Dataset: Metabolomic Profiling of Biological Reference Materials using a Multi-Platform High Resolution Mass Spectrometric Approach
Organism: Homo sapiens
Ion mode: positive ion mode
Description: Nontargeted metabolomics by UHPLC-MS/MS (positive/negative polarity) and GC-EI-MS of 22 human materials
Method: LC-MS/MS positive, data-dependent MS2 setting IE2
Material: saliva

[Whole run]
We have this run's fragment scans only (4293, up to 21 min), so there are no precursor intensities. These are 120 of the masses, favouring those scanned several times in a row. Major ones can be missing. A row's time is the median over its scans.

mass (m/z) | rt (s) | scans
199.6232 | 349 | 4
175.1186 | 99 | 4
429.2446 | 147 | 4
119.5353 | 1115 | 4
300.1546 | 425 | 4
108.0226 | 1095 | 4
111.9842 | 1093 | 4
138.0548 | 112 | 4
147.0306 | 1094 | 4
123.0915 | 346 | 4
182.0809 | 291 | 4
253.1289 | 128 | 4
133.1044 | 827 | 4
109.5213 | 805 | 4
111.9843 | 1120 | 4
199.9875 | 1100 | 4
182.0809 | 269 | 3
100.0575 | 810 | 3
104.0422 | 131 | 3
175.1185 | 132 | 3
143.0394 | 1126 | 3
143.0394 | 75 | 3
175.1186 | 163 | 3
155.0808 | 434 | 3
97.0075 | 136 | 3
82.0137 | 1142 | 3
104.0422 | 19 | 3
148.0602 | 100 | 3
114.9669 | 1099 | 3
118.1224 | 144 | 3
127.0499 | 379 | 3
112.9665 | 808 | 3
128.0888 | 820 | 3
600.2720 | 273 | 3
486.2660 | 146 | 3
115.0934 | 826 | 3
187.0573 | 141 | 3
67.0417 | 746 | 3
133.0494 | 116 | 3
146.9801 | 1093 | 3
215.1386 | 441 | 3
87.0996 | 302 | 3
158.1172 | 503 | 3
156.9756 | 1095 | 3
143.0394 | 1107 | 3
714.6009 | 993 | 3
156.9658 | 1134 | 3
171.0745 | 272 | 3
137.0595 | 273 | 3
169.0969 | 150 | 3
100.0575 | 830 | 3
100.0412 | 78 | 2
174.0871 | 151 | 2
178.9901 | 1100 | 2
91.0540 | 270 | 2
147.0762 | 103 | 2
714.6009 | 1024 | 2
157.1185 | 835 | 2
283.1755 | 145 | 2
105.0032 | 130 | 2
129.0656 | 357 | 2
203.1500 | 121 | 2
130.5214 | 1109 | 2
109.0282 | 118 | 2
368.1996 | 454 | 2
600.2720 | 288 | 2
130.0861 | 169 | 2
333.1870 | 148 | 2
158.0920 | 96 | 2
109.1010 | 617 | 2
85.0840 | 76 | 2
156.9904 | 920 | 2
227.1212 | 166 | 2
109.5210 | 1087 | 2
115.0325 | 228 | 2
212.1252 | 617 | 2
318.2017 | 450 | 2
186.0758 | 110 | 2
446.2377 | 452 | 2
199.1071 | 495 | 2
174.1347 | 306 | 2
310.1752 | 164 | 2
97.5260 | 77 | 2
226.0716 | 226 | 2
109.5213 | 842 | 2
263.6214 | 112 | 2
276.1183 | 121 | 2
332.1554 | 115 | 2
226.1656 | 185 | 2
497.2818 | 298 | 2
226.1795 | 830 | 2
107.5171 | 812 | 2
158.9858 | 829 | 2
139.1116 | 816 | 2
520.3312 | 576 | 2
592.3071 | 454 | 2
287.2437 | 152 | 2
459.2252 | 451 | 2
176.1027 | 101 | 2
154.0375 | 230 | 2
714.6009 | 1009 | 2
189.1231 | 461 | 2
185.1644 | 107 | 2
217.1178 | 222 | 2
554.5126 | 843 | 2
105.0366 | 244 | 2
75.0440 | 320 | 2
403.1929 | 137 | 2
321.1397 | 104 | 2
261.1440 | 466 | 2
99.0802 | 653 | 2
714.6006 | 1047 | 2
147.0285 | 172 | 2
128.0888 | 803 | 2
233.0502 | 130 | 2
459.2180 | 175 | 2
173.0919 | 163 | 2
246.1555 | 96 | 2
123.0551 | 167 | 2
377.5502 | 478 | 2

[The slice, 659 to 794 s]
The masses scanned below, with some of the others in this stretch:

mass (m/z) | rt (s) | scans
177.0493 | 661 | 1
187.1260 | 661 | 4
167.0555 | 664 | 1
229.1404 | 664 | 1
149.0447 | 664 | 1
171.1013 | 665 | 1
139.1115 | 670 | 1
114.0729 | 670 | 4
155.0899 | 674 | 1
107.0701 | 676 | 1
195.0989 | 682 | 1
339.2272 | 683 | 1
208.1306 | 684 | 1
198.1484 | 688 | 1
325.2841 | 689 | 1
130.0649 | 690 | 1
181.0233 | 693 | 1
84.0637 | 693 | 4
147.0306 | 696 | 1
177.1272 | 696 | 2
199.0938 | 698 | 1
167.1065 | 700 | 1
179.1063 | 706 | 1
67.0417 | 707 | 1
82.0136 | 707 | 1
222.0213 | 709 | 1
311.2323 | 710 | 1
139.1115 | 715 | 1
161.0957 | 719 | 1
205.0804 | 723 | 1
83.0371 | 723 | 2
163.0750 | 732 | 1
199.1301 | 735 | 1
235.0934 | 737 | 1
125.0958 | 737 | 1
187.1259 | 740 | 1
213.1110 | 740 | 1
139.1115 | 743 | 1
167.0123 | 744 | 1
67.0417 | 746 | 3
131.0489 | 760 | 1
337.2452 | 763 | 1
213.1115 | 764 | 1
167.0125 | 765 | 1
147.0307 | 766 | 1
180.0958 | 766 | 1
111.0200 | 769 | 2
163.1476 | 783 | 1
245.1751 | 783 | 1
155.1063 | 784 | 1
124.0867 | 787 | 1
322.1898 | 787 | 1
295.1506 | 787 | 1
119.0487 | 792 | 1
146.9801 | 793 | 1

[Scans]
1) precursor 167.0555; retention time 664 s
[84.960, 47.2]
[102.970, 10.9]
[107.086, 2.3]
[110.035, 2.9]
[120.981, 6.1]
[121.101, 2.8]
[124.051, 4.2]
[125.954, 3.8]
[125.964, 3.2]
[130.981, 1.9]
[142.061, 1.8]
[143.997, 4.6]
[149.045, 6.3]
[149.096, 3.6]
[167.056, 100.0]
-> Best ion formula, uncertain: C6H7N4O2+.

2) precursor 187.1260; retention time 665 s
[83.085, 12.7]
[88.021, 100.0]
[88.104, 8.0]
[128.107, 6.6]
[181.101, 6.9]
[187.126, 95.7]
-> Likely formula C9H18N2S ([M+H]+, ion C9H19N2S+).
Annotated peaks:
83.085 = C6H11+
88.021 = C3H6NS+ (loss of C6H13N)
187.126 = C9H19N2S+ (precursor)
Structure candidates for C9H18N2S [M+H]+, most likely first:
N,4-diethyl-4-methyl-1,3-thiazinan-2-imine, CCN=C1NC(C)(CC)CCS1 0.04
CSCC(N)=NC1CCCCC1 (in silico) 0.04
3-butyl-2,3,6,7-tetrahydro-1,4-thiazepin-5-amine, CCCCC1CSCCC(N)=N1 0.03
not listed 0.89

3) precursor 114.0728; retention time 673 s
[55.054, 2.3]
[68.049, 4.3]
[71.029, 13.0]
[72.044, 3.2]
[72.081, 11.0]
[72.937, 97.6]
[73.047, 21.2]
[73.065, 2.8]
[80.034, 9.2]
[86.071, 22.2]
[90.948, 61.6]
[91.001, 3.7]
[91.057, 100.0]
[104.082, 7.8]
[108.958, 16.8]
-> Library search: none. Formula: undetermined.

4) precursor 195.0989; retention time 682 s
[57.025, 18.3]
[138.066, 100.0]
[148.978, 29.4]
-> Composition C9H16NaO3+; not identified further. This ion alone may not settle the call.

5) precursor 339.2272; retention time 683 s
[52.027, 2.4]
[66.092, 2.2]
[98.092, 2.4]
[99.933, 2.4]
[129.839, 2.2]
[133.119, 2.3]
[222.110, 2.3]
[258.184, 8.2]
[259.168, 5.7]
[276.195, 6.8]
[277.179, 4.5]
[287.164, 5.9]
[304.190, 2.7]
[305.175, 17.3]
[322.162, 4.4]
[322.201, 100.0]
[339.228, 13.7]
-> Best ion formula, uncertain: C18H31N2O4+.
Annotated peaks:
258.184 = C17H24NO+
276.195 = C17H26NO2+ (loss of CH5NO2)
277.179 = C17H25O3+ (loss of CH6N2O)
322.201 = C18H28NO4+ (loss of NH3)
339.228 = C18H31N2O4+ (precursor)

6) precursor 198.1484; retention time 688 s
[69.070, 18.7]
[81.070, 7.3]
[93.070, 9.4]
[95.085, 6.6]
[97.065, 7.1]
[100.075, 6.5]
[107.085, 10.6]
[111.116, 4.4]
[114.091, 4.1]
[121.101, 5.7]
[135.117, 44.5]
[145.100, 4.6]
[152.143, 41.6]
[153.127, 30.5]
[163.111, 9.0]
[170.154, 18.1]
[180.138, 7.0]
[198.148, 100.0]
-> Composition C11H20NO2+; not identified further.
Annotated peaks:
69.070 = C5H9+
81.070 = C6H9+
93.070 = C7H9+
95.085 = C7H11+
97.065 = C6H9O+
100.075 = C5H10NO+ (loss of C6H10O)
107.085 = C8H11+ (loss of C3H9NO2)
111.116 = C8H15+ (loss of C3H5NO2)
114.091 = C6H12NO+ (loss of C5H8O)
121.101 = C9H13+ (loss of C2H7NO2)
135.117 = C10H15+ (loss of CH5NO2)
145.100 = C11H13+ (loss of 2 H2O + NH3)
152.143 = C10H18N+ (loss of CH2O2)
153.127 = C10H17O+ (loss of CH3NO)
163.111 = C11H15O+ (loss of H2O + NH3)
170.154 = C10H20NO+ (loss of CO)
180.138 = C11H18NO+ (loss of H2O)
198.148 = C11H20NO2+ (precursor)
Structure candidates for C11H19NO2 [M+H]+, most likely first:
azacyclododecane-2,12-dione, O=C1CCCCCCCCCC(=O)N1 0.11
not listed 0.89

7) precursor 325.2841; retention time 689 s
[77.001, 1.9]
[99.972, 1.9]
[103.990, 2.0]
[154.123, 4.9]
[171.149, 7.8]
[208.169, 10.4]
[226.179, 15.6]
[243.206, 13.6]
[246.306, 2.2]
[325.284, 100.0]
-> Composition C19H37N2O2+; not identified further.
Annotated peaks:
154.123 = C9H16NO+
171.149 = C9H19N2O+
208.169 = C13H22NO+
226.179 = C13H24NO2+ (loss of C6H13N)
243.206 = C13H27N2O2+ (loss of C6H10)
325.284 = C19H37N2O2+ (precursor)

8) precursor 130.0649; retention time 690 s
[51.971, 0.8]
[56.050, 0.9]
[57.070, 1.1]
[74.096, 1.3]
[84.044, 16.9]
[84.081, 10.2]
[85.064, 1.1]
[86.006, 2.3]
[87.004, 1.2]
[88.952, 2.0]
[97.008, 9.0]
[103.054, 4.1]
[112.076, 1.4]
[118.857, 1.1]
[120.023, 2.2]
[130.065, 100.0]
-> Best ion formula, uncertain: C9H8N+.

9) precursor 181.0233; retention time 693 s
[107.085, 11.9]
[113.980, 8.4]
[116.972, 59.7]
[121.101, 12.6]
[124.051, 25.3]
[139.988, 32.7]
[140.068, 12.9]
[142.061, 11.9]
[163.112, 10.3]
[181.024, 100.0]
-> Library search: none. Formula: undetermined.

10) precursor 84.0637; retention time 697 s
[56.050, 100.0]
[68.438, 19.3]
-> Likely formula C4H6N2 ([M+H]+, ion C4H7N2+). The selected precursor is its M+1 isotope peak.

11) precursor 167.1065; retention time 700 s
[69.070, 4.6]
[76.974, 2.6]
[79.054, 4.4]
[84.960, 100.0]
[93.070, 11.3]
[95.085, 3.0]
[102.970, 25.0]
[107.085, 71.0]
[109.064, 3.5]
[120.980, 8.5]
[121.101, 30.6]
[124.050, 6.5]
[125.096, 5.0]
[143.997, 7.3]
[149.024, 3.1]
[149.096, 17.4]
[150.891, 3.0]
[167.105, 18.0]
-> Composition C10H15O2+; not identified further.
Annotated peaks:
69.070 = C5H9+ (loss of C5H6O2)
79.054 = C6H7+ (loss of C4H8O2)
93.070 = C7H9+ (loss of C3H6O2)
107.085 = C8H11+ (loss of C2H4O2)
121.101 = C9H13+ (loss of CH2O2)
125.096 = C8H13O+ (loss of C2H2O)
149.096 = C10H13O+ (loss of H2O)
167.105 = C10H15O2+ (precursor)

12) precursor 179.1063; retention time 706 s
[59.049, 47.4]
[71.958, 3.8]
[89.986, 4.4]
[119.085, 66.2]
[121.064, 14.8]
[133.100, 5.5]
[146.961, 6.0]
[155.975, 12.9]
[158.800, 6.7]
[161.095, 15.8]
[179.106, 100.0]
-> Composition C11H15O2+; not identified further. Likely class: Organooxygen compounds.
Annotated peaks:
59.049 = C3H7O+
119.085 = C9H11+ (loss of C2H4O2)
121.064 = C8H9O+ (loss of C3H6O)
133.100 = C10H13+ (loss of CH2O2)
161.095 = C11H13O+ (loss of H2O)
179.106 = C11H15O2+ (precursor)

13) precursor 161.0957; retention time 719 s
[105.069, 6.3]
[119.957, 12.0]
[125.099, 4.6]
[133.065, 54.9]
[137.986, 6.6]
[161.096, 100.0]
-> Composition C11H13O+; not identified further.
Annotated peaks:
105.069 = C8H9+ (loss of C3H4O)
133.065 = C9H9O+ (loss of C2H4)
161.096 = C11H13O+ (precursor)
Structure candidates for C11H14O2 [M+H-H2O]+, most likely first:
Ethyl 3-phenylpropionate, CCOC(=O)CCc1ccccc1 0.26
not listed 0.74

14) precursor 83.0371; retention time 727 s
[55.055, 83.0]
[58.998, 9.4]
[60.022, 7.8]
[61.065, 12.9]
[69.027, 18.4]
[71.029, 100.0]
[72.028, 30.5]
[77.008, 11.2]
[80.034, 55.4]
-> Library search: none. Formula: undetermined.

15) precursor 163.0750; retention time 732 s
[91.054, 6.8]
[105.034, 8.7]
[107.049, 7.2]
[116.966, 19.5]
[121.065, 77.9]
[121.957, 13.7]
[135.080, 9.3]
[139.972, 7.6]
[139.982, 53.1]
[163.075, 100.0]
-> Composition C10H11O2+; not identified further.
Annotated peaks:
91.054 = C7H7+ (loss of C3H4O2)
105.034 = C7H5O+ (loss of C3H6O)
107.049 = C7H7O+ (loss of C3H4O)
121.065 = C8H9O+ (loss of C2H2O)
135.080 = C9H11O+ (loss of CO)
163.075 = C10H11O2+ (precursor)

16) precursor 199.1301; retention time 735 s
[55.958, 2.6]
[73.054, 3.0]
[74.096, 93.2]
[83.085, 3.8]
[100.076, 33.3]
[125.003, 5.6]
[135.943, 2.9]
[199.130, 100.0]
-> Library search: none. Formula: undetermined. Low-mass fragments fit 74.096 C4H12N+.

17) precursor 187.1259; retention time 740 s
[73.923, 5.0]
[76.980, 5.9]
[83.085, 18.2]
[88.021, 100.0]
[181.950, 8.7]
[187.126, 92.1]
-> Likely formula C9H18N2S ([M+H]+, ion C9H19N2S+).
Annotated peaks:
83.085 = C6H11+
88.021 = C3H6NS+ (loss of C6H13N)
187.126 = C9H19N2S+ (precursor)
Structure candidates for C9H18N2S [M+H]+, most likely first:
3-cyclohexyl-1,1-dimethylthiourea, CN(C)C(=S)NC1CCCCC1 0.24
N,4-diethyl-4-methyl-1,3-thiazinan-2-imine, CCN=C1NC(C)(CC)CCS1 0.04
not listed 0.72

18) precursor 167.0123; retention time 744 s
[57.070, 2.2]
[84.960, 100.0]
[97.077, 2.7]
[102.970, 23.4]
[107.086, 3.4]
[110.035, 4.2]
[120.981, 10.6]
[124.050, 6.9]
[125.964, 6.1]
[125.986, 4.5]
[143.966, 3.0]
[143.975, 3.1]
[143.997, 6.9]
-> Reads as calcium adduct ion (CaC5H7N2O2+).

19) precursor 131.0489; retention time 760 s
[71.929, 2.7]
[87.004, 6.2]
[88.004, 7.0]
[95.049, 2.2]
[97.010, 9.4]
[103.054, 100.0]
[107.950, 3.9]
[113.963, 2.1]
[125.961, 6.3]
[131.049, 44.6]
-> Composition C9H7O+; not identified further.
Annotated peaks:
103.054 = C8H7+ (loss of CO)
131.049 = C9H7O+ (precursor)

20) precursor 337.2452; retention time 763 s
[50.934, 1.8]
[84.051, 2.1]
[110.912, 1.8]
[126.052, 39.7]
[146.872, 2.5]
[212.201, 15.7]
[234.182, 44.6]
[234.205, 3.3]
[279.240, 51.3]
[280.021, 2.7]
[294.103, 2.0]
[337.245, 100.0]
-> [M+Na]+ of C17H34N2O3, probably 2-[3-(decanoylamino)propyl-dimethylazaniumyl]acetate, CCCCCCCCCC(=O)NCCC[N+](C)(C)CC(=O)[O-].
Annotated peaks:
126.052 = C4H9NNaO2+
212.201 = C13H26NO+ (*CCCNC(=O)CCCCCCCCC)
234.182 = C13H25NNaO+
234.205 = C12H28NO3+
279.240 = C15H32N2NaO+ (*[N+](C)(C)CCCNC(=O)CCCCCCCCC)
337.245 = C17H34N2NaO3+ (precursor)
Structure candidates for C17H34N2O3 [M+Na]+, most likely first:
2-[3-(decanoylamino)propyl-dimethylazaniumyl]acetate, CCCCCCCCCC(=O)NCCC[N+](C)(C)CC(=O)[O-] 0.72
not listed 0.28

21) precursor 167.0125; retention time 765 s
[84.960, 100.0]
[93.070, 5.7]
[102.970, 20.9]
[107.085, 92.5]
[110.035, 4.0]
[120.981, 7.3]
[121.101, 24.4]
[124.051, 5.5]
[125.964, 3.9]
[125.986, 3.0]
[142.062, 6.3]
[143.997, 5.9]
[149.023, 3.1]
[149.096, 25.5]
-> Reads as calcium adduct ion (CaC5H7N2O2+). This scan alone may not settle the call.

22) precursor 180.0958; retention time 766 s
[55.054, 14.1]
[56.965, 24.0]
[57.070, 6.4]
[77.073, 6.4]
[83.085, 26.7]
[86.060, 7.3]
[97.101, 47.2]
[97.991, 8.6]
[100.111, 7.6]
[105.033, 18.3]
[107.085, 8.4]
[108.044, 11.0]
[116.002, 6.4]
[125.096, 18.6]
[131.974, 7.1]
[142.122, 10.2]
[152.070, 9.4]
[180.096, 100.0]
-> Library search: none. Formula: undetermined. Low-mass fragments fit 107.085 C8H11+.

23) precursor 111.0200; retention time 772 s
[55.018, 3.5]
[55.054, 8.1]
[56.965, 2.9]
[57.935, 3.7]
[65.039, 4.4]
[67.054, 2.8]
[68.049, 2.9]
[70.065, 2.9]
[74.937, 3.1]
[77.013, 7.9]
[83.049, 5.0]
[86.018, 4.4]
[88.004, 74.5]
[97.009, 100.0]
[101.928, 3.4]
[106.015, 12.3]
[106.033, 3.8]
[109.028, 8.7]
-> Best ion formula, uncertain: C4H8KO+. This ion alone may not settle the call. Some main peaks are unassigned, so the spectrum may be mixed.

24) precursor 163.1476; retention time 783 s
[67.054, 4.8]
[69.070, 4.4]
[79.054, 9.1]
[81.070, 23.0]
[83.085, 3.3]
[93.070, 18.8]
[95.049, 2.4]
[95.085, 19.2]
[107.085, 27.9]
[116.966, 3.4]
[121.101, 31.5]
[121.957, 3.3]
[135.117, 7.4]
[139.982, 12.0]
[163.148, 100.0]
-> Composition C12H19+; not identified further.
Annotated peaks:
67.054 = C5H7+ (loss of C7H12)
69.070 = C5H9+ (loss of C7H10)
79.054 = C6H7+ (loss of C6H12)
81.070 = C6H9+ (loss of C6H10)
83.085 = C6H11+ (loss of C6H8)
93.070 = C7H9+ (loss of C5H10)
95.085 = C7H11+ (loss of C5H8)
107.085 = C8H11+ (loss of C4H8)
121.101 = C9H13+ (loss of C3H6)
135.117 = C10H15+ (loss of C2H4)
163.148 = C12H19+ (precursor)

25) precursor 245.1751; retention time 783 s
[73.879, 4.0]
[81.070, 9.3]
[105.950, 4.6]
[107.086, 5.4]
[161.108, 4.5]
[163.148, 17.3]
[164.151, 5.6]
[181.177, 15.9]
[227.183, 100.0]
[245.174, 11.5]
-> Best ion formula, uncertain: C13H25O4+. Some main peaks are unassigned, so the spectrum may be mixed.

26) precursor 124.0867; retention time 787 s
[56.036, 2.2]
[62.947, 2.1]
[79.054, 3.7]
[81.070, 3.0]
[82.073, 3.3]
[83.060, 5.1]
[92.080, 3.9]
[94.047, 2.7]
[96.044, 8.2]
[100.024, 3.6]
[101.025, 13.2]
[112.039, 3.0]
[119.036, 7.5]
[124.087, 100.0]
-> Best ion formula, uncertain: C6H10N3+. This spectrum alone may not be enough to confirm it.

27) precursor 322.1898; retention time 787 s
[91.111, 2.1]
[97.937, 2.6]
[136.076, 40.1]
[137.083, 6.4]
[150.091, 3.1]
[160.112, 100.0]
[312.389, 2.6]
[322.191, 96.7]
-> Composition C20H24N3O+; not identified further.
Annotated peaks:
136.076 = C8H10NO+
160.112 = C11H14N+
322.191 = C20H24N3O+ (precursor)

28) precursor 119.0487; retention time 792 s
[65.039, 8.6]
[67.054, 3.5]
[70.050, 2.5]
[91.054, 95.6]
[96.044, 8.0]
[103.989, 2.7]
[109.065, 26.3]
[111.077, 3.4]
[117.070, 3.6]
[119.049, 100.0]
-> Composition C8H7O+; not identified further.
Annotated peaks:
65.039 = C5H5+ (loss of C3H2O)
91.054 = C7H7+ (loss of CO)
119.049 = C8H7O+ (precursor)

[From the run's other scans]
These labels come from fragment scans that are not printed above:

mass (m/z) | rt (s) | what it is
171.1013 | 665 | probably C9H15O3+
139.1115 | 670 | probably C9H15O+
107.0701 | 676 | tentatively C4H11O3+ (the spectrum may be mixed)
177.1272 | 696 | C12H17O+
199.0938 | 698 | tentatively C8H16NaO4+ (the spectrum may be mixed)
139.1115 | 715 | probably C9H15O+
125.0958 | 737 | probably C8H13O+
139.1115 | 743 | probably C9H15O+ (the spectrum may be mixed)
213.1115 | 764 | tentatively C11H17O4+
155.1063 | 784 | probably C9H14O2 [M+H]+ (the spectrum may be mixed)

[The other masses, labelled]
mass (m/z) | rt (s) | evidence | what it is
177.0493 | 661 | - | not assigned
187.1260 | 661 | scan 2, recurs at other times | probably C9H18N2S [M+H]+ (perhaps background, or a peak's tail)
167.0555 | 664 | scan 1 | tentatively C6H7N4O2+
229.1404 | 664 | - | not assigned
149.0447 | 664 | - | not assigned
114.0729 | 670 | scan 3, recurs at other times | not assigned (perhaps background, or a peak's tail)
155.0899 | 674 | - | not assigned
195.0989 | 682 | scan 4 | probably C9H16NaO3+
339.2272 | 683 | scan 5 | tentatively C18H31N2O4+
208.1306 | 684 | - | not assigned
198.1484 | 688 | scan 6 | C11H20NO2+
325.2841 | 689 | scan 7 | C19H37N2O2+
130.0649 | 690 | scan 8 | tentatively C9H8N+
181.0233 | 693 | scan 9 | not assigned
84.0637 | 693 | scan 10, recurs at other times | perhaps an isotope peak of C4H7N2+ (perhaps background, or a peak's tail)
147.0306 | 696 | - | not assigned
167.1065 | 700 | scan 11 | C10H15O2+
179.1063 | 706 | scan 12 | C11H15O2+
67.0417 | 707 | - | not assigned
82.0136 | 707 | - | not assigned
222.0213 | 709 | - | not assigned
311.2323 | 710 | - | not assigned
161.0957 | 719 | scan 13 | C11H13O+
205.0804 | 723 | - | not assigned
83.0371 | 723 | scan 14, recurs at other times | not assigned (perhaps background, or a peak's tail)
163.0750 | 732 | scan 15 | C10H11O2+
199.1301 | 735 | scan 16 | not assigned
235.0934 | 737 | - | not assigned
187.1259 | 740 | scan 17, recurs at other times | probably C9H18N2S [M+H]+ (perhaps background, or a peak's tail)
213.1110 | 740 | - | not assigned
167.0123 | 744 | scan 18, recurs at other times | probably a calcium adduct ion (perhaps background, or a peak's tail)
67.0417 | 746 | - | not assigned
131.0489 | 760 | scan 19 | C9H7O+
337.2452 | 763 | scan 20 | likely 2-[3-(decanoylamino)propyl-dimethylazaniumyl]acetate, C17H34N2O3 [M+Na]+, usually a lab contaminant
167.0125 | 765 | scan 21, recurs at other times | probably a calcium adduct ion (perhaps background, or a peak's tail)
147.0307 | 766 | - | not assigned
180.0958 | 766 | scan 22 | not assigned
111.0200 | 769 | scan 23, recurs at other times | tentatively C4H8KO+ (the spectrum may be mixed) (perhaps background, or a peak's tail)
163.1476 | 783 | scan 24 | C12H19+
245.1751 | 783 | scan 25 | tentatively C13H25O4+ (the spectrum may be mixed)
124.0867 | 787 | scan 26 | tentatively C6H10N3+
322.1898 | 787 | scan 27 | C20H24N3O+
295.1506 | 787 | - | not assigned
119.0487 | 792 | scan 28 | C8H7O+
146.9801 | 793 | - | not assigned